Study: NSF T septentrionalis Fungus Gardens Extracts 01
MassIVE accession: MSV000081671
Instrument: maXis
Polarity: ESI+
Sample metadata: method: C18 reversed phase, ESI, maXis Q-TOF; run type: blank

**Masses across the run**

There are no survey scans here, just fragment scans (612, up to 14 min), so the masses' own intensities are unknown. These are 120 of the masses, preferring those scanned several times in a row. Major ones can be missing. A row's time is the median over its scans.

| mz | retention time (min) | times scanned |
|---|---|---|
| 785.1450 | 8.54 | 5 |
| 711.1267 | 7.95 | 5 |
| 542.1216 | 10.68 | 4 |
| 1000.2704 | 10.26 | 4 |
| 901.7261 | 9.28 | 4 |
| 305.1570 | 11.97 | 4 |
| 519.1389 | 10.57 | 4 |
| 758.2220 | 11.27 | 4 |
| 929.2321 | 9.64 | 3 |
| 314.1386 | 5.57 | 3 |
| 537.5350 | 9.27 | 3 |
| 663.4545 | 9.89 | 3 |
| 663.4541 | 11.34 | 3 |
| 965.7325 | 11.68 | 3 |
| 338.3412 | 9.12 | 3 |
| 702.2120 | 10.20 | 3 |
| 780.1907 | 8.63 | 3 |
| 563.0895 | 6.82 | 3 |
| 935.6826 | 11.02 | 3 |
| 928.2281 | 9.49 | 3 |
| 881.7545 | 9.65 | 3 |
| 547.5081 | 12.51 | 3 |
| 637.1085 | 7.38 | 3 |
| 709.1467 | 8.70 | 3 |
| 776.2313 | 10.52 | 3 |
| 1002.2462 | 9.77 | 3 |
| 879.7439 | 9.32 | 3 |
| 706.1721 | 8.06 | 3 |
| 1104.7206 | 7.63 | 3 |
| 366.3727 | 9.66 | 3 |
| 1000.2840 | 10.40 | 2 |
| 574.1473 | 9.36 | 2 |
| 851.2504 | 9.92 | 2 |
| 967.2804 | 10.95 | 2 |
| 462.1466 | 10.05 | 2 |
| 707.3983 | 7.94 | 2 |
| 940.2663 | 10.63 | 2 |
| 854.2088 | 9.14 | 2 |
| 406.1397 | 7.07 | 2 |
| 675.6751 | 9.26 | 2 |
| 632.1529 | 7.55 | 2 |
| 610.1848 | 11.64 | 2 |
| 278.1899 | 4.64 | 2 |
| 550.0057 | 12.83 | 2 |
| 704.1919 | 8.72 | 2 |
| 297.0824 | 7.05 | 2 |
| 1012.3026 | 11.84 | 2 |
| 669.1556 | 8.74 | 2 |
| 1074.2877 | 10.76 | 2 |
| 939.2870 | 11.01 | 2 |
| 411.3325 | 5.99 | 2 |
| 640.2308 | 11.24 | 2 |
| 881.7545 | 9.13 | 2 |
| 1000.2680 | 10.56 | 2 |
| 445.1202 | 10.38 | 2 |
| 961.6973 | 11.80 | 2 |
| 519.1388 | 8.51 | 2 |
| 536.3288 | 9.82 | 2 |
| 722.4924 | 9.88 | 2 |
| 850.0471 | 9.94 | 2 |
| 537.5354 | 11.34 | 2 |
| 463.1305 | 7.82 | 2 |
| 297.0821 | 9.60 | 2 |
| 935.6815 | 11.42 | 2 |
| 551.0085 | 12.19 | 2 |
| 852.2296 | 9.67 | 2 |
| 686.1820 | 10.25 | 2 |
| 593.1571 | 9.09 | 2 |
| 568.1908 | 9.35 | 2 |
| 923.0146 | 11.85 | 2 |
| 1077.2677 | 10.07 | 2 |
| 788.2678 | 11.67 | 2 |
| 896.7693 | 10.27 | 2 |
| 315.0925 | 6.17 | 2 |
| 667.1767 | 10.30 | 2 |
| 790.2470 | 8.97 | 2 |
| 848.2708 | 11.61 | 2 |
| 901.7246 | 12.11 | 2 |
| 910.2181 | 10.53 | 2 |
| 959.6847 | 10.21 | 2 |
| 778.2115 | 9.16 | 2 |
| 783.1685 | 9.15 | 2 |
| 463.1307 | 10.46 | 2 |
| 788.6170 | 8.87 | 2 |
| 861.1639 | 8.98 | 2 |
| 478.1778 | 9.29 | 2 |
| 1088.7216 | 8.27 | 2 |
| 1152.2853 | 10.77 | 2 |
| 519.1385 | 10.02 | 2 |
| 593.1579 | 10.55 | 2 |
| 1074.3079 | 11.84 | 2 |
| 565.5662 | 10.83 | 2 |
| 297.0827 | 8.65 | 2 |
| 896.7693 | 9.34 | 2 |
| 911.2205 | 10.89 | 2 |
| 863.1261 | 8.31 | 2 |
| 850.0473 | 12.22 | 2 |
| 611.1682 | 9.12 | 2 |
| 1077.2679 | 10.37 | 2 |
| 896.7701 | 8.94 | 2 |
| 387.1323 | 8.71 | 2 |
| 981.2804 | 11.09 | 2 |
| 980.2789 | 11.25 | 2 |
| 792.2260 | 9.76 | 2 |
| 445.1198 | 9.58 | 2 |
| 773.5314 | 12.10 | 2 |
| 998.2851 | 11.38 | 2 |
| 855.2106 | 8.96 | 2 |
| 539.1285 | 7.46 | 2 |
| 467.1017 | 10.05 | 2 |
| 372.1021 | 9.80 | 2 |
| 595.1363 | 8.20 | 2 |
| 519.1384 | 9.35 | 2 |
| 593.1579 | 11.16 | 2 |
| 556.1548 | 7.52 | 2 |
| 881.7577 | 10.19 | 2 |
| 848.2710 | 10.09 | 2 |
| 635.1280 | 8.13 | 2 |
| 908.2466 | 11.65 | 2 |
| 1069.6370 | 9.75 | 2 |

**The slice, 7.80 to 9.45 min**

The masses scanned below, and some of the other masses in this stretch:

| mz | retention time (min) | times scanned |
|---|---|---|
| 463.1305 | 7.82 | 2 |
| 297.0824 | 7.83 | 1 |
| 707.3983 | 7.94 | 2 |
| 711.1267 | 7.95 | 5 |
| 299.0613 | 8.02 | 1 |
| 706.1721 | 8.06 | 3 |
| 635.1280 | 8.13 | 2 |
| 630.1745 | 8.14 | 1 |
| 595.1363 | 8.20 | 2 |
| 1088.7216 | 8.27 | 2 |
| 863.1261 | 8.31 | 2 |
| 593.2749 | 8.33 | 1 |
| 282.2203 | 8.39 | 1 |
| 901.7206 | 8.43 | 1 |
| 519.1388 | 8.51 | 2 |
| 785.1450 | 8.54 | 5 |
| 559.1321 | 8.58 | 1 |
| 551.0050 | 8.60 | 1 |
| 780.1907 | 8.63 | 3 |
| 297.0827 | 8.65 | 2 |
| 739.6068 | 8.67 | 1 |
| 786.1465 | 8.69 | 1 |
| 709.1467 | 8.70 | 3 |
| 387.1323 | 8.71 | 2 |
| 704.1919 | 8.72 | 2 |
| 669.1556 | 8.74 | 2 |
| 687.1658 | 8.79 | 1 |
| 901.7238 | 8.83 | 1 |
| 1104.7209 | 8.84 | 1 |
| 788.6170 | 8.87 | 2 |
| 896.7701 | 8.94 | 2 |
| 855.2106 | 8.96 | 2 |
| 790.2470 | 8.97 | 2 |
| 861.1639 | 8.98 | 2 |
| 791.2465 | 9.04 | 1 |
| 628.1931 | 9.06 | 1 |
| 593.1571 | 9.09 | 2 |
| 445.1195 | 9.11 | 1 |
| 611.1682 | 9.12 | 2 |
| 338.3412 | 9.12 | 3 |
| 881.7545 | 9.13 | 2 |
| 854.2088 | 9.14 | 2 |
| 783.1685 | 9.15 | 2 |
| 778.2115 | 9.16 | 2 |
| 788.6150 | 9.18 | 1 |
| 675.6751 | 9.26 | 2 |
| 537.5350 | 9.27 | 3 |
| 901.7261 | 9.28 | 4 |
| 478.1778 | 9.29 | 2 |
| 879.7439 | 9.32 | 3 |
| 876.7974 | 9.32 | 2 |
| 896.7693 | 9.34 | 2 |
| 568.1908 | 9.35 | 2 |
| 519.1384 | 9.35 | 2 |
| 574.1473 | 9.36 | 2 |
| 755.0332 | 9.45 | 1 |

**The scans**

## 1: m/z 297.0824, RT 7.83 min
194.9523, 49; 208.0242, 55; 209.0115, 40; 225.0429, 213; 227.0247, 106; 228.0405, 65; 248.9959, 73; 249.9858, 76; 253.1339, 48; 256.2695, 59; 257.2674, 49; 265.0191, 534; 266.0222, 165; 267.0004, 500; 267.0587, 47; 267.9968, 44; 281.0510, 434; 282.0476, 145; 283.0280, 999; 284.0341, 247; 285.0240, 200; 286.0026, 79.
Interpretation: Likely siloxane background ion. A better scan would help confirm this.

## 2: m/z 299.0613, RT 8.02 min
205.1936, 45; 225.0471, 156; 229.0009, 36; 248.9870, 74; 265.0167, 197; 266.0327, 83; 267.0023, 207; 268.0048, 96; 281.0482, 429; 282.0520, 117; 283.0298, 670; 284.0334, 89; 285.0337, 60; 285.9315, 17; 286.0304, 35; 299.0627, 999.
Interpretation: Likely metal adduct ion. A better scan would help confirm this.

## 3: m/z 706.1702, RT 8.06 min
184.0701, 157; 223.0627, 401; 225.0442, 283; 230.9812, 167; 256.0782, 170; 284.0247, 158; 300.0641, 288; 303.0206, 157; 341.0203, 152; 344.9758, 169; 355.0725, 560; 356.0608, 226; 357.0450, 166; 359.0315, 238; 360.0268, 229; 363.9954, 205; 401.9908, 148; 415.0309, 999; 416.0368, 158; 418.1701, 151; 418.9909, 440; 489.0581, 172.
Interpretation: Likely siloxane background ion. A better scan would help confirm this.

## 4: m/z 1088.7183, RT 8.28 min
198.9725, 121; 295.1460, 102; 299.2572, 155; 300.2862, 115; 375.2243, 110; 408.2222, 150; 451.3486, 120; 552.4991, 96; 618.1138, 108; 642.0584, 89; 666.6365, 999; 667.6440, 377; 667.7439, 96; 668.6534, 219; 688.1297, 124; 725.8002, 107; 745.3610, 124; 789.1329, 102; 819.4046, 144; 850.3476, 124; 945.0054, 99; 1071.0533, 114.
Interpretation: Tentative composition C54H107NO18P+.
Ranked candidates for C54H106NO18P [M+H]+: MIPC t18:0/24:0, CCCCCCCCCCCCCCCCCCCCCCC(O)C(=O)NC(COP(=O)(O)OC1C(O)C(O)C(O)C(O)C1OC1OC(CO)C(O)C(O)C1O)C(O)C(O)CCCCCCCCCCCCCC (16%); MIPC t20:0/22:0, CCCCCCCCCCCCCCCCCCCCC(O)C(=O)NC(COP(=O)(O)OC1C(O)C(O)C(O)C(O)C1OC1OC(CO)C(O)C(O)C1O)C(O)C(O)CCCCCCCCCCCCCCCC (5%); not listed (79%)
Peak formulas, by exact mass: 295.1460 = C16H24O3P+; 299.2572 = C18H35O3+; 408.2222 = C18H34NO9+; 666.6365 = C42H84NO4+; 668.6534 = C42H86NO4+; 745.3610 = C32H60NO16P+•

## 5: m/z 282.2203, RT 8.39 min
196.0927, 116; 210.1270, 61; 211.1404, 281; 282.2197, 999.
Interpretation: Tentative composition C20H28N+. A better scan would help confirm this.

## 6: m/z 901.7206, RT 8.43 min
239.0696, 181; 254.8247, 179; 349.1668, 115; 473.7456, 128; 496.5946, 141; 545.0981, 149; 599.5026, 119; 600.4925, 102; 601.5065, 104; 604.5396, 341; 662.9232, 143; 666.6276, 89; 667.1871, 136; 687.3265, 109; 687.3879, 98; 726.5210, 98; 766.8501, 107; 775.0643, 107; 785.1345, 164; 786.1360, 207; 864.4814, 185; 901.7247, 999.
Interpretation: Tentative composition C57H98NaO6+. A better scan would help confirm this.

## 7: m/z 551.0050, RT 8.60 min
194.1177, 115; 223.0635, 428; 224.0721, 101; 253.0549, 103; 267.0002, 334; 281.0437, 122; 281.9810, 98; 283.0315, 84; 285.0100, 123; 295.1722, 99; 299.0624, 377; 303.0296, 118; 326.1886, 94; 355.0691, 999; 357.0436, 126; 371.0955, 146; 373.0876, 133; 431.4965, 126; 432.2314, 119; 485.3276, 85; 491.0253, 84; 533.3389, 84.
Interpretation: Likely siloxane background ion. A better scan would help confirm this.

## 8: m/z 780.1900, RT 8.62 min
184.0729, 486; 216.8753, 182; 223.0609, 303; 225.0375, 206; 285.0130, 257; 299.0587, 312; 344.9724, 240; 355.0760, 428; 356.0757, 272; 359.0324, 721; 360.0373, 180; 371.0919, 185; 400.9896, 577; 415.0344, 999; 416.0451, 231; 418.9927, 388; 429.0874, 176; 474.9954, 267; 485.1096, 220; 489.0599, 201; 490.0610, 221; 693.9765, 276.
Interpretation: Likely siloxane background ion. A better scan would help confirm this.

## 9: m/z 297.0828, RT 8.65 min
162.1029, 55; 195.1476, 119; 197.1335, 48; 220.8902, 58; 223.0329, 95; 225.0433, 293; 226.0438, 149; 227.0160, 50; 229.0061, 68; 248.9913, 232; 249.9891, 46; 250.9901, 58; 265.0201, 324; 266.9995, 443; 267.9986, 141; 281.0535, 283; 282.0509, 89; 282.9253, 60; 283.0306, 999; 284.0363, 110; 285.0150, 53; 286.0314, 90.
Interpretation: Likely siloxane background ion. A better scan would help confirm this.

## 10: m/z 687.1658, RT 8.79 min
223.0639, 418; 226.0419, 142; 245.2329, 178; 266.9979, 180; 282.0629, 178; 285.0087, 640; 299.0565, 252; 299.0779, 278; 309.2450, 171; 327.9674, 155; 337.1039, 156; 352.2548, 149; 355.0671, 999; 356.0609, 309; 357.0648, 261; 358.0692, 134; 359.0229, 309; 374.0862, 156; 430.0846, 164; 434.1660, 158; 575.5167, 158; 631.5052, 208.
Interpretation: Tentative formulas, best first: C23H37N4O16P2+, score 0.17.

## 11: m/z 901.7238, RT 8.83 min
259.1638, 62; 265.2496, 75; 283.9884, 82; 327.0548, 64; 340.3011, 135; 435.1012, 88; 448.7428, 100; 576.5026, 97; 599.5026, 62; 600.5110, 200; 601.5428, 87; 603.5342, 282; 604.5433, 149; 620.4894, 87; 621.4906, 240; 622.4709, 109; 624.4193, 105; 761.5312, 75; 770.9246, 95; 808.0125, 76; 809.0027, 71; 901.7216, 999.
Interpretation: Tentative composition C57H98NaO6+.

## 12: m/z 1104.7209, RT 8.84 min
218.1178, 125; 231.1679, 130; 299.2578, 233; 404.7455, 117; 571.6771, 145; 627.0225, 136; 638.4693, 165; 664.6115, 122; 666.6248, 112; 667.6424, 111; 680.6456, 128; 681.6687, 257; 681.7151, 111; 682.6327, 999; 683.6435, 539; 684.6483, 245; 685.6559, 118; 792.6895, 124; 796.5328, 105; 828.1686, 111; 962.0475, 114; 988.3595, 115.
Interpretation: Tentative composition C54H107NO19P+. A better scan would help confirm this.
Ranked candidates for C54H106NO19P [M+H]+: MIPC-D (C24), CCCCCCCCCCCCCCCCCCCCCC(O)C(O)C(=O)NC(COP(=O)(O)OC1C(O)C(O)C(O)C(O)C1OC1OC(CO)C(O)C(O)C1O)C(O)C(O)CCCCCCCCCCCCCC (13%); not listed (87%)
Peak formulas, by exact mass: 218.1178 = C13H16NO2+; 299.2578 = C18H35O3+; 681.7151 = C48H91N+•; 682.6327 = C42H84NO5+; 683.6435 = C43H88O3P+; 796.5328 = C40H79NO12P+

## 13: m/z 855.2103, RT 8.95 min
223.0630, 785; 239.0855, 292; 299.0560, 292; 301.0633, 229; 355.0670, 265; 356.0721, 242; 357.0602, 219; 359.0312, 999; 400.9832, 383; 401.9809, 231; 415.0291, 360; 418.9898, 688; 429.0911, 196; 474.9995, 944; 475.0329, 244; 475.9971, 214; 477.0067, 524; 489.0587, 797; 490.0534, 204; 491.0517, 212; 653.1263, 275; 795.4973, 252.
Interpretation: Tentative composition C42H40NaO18+.
Peak formulas, by exact mass: 239.0855 = C19H11+; 355.0670 = C15H15O10+; 357.0602 = C18H13O8+; 400.9832 = C10H9O17+; 415.0291 = C19H11O11+; 474.9995 = C16H11O17+; 490.0534 = C25H14O11+•

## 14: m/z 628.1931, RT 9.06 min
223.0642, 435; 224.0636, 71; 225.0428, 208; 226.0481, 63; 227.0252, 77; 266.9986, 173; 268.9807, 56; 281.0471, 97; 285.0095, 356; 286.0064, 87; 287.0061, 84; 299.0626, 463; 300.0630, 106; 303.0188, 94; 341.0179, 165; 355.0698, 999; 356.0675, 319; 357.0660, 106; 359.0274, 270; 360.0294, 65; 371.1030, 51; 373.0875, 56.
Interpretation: Likely siloxane background ion.

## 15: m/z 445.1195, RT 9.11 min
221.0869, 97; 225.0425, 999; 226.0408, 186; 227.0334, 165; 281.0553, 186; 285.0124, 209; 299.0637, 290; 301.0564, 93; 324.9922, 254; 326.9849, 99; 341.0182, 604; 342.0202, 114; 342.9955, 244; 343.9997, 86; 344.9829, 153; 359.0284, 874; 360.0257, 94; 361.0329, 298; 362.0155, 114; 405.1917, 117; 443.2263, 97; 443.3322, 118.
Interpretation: Likely siloxane background ion.

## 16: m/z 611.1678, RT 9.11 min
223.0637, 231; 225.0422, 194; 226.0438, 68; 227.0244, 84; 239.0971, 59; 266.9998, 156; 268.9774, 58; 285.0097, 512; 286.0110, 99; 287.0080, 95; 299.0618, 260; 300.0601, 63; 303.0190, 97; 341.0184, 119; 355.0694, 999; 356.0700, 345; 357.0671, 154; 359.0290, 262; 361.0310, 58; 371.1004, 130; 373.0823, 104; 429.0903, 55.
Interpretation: Likely siloxane background ion.

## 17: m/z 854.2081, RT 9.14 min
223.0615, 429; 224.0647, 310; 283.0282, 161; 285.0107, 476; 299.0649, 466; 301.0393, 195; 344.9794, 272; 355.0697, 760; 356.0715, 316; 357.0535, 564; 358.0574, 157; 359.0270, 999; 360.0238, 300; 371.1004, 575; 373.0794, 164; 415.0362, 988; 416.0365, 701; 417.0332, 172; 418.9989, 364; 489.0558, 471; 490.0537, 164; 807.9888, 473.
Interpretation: Likely siloxane background ion.

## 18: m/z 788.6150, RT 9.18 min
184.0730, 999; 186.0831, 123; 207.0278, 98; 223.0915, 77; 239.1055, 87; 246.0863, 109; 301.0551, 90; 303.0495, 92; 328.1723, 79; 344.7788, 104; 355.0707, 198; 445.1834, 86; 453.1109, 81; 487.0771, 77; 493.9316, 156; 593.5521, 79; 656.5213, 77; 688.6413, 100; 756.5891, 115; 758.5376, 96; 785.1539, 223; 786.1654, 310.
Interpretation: [M+H]+ of PC 36:1, C44H86NO8P (rule-based lipid annotation).
Peak formulas, by exact mass: 184.0730 = C5H15NO4P+; 207.0278 = C10H7O5+; 239.1055 = C16H15O2+; 756.5891 = C43H83NO7P+ (CH4O lost)

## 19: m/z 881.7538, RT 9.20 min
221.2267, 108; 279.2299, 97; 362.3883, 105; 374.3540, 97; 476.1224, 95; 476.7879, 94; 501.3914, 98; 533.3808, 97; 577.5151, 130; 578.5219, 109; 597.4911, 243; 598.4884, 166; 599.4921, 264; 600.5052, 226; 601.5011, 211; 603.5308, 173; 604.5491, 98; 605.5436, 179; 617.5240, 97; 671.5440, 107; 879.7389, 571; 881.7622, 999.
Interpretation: Tentative composition C57H99O6+. What was isolated is the M+2 isotope of that ion.

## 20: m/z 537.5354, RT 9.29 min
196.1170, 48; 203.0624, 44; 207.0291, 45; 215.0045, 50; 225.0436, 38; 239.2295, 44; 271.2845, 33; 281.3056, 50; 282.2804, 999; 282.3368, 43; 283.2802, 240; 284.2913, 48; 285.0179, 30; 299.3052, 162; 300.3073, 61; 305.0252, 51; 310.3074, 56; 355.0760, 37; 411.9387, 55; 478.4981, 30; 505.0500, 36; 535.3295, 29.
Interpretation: Tentative composition C34H69N2O2+. A better scan would help confirm this.

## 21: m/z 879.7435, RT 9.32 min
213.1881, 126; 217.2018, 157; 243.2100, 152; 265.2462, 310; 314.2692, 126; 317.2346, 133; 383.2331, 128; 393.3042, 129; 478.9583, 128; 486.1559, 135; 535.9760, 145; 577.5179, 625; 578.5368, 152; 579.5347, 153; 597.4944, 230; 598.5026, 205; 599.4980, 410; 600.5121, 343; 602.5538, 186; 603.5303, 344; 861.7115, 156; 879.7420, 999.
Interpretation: Likely formula C57H98O6 ([M+H]+, ion C57H99O6+).

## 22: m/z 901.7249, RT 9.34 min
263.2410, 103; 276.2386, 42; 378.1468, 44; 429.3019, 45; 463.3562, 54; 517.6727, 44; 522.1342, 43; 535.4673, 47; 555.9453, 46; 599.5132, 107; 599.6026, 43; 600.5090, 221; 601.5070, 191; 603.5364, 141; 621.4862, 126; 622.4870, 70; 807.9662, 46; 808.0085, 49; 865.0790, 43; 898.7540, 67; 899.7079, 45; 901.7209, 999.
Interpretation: Elutes with scan 21, and together they fit one molecule, C57H98O6, as [M+H]+ there and [M+Na]+ here. The ion is then C57H98NaO6+.

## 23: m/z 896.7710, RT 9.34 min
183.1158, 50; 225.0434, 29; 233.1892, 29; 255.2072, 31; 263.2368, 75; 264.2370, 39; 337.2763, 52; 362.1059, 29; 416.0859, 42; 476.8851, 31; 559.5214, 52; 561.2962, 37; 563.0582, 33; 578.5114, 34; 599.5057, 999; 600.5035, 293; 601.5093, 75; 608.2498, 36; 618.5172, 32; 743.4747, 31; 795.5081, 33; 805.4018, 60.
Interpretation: Level 3: TG 54:6 | C57H98O6 | [M+NH4]+.
Peak formulas, by exact mass: 183.1158 = C14H15+; 263.2368 = C18H31O+; 559.5214 = C41H67+; 599.5057 = C39H67O4+

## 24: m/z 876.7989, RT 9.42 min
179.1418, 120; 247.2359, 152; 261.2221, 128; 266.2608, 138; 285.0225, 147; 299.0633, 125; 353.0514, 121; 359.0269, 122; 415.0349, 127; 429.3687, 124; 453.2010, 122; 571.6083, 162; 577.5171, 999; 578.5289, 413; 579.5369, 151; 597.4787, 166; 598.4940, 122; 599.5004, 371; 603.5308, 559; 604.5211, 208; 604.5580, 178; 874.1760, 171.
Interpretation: triacylglycerol; TG 52:2; C55H102O6; [M+NH4]+.
Peak formulas, by exact mass: 261.2221 = C18H29O+; 577.5171 = C37H69O4+; 579.5369 = C37H71O4+

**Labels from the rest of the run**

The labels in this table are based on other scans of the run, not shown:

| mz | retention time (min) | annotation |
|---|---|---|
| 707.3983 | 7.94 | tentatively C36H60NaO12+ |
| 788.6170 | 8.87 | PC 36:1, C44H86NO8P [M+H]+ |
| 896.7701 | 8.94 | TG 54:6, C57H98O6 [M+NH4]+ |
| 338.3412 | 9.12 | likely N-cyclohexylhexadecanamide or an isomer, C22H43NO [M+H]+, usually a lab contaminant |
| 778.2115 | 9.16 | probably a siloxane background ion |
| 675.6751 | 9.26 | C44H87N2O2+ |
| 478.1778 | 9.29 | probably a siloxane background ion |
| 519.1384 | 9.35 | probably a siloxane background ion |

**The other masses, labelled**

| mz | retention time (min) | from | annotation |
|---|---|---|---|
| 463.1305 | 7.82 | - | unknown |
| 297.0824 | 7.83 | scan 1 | probably a siloxane background ion |
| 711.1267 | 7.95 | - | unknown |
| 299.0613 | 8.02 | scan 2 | probably a metal adduct ion |
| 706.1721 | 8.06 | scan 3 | probably a siloxane background ion |
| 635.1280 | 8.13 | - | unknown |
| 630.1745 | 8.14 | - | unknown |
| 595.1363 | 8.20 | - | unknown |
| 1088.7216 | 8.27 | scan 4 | tentatively C54H107NO18P+ |
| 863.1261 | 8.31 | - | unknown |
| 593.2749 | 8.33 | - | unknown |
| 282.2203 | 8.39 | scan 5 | tentatively C20H28N+ |
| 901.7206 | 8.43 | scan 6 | tentatively C57H98NaO6+ |
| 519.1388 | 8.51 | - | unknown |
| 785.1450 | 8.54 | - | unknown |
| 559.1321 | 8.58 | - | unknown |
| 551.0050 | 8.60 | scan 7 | probably a siloxane background ion |
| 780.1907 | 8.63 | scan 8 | probably a siloxane background ion |
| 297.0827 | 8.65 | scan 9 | probably a siloxane background ion |
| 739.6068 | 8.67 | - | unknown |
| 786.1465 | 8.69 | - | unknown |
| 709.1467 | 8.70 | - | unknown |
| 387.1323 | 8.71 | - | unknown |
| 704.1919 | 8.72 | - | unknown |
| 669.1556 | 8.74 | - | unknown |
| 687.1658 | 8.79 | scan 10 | unknown |
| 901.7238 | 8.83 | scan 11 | tentatively C57H98NaO6+ |
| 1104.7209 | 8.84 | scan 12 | tentatively C54H107NO19P+ |
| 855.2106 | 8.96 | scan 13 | tentatively C42H40NaO18+ |
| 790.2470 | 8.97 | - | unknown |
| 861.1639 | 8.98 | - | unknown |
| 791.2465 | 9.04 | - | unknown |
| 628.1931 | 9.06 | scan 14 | probably a siloxane background ion |
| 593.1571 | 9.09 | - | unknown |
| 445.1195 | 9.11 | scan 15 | probably a siloxane background ion |
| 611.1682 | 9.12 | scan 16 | probably a siloxane background ion |
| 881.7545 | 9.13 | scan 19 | perhaps an isotope peak of C57H99O6+ |
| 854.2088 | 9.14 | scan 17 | probably a siloxane background ion |
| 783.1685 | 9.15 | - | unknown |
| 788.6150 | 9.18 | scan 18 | PC 36:1, C44H86NO8P [M+H]+ |
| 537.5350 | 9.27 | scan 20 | tentatively C34H69N2O2+ |
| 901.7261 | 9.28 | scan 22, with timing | probably [M+Na]+ of the molecule that gives 896.7693 (TG 54:6) |
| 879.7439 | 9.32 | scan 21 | probably C57H98O6 [M+H]+ |
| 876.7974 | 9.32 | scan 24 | TG 52:2, C55H102O6 [M+NH4]+ |
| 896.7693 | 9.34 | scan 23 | TG 54:6, C57H98O6 [M+NH4]+ |
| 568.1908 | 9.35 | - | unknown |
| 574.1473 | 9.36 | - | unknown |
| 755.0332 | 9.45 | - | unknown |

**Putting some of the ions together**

- At 9.34 min, 2 masses probably come from one molecule, TG 54:6 (C57H98O6): 896.7693 [M+NH4]+ and 901.7261 [M+Na]+.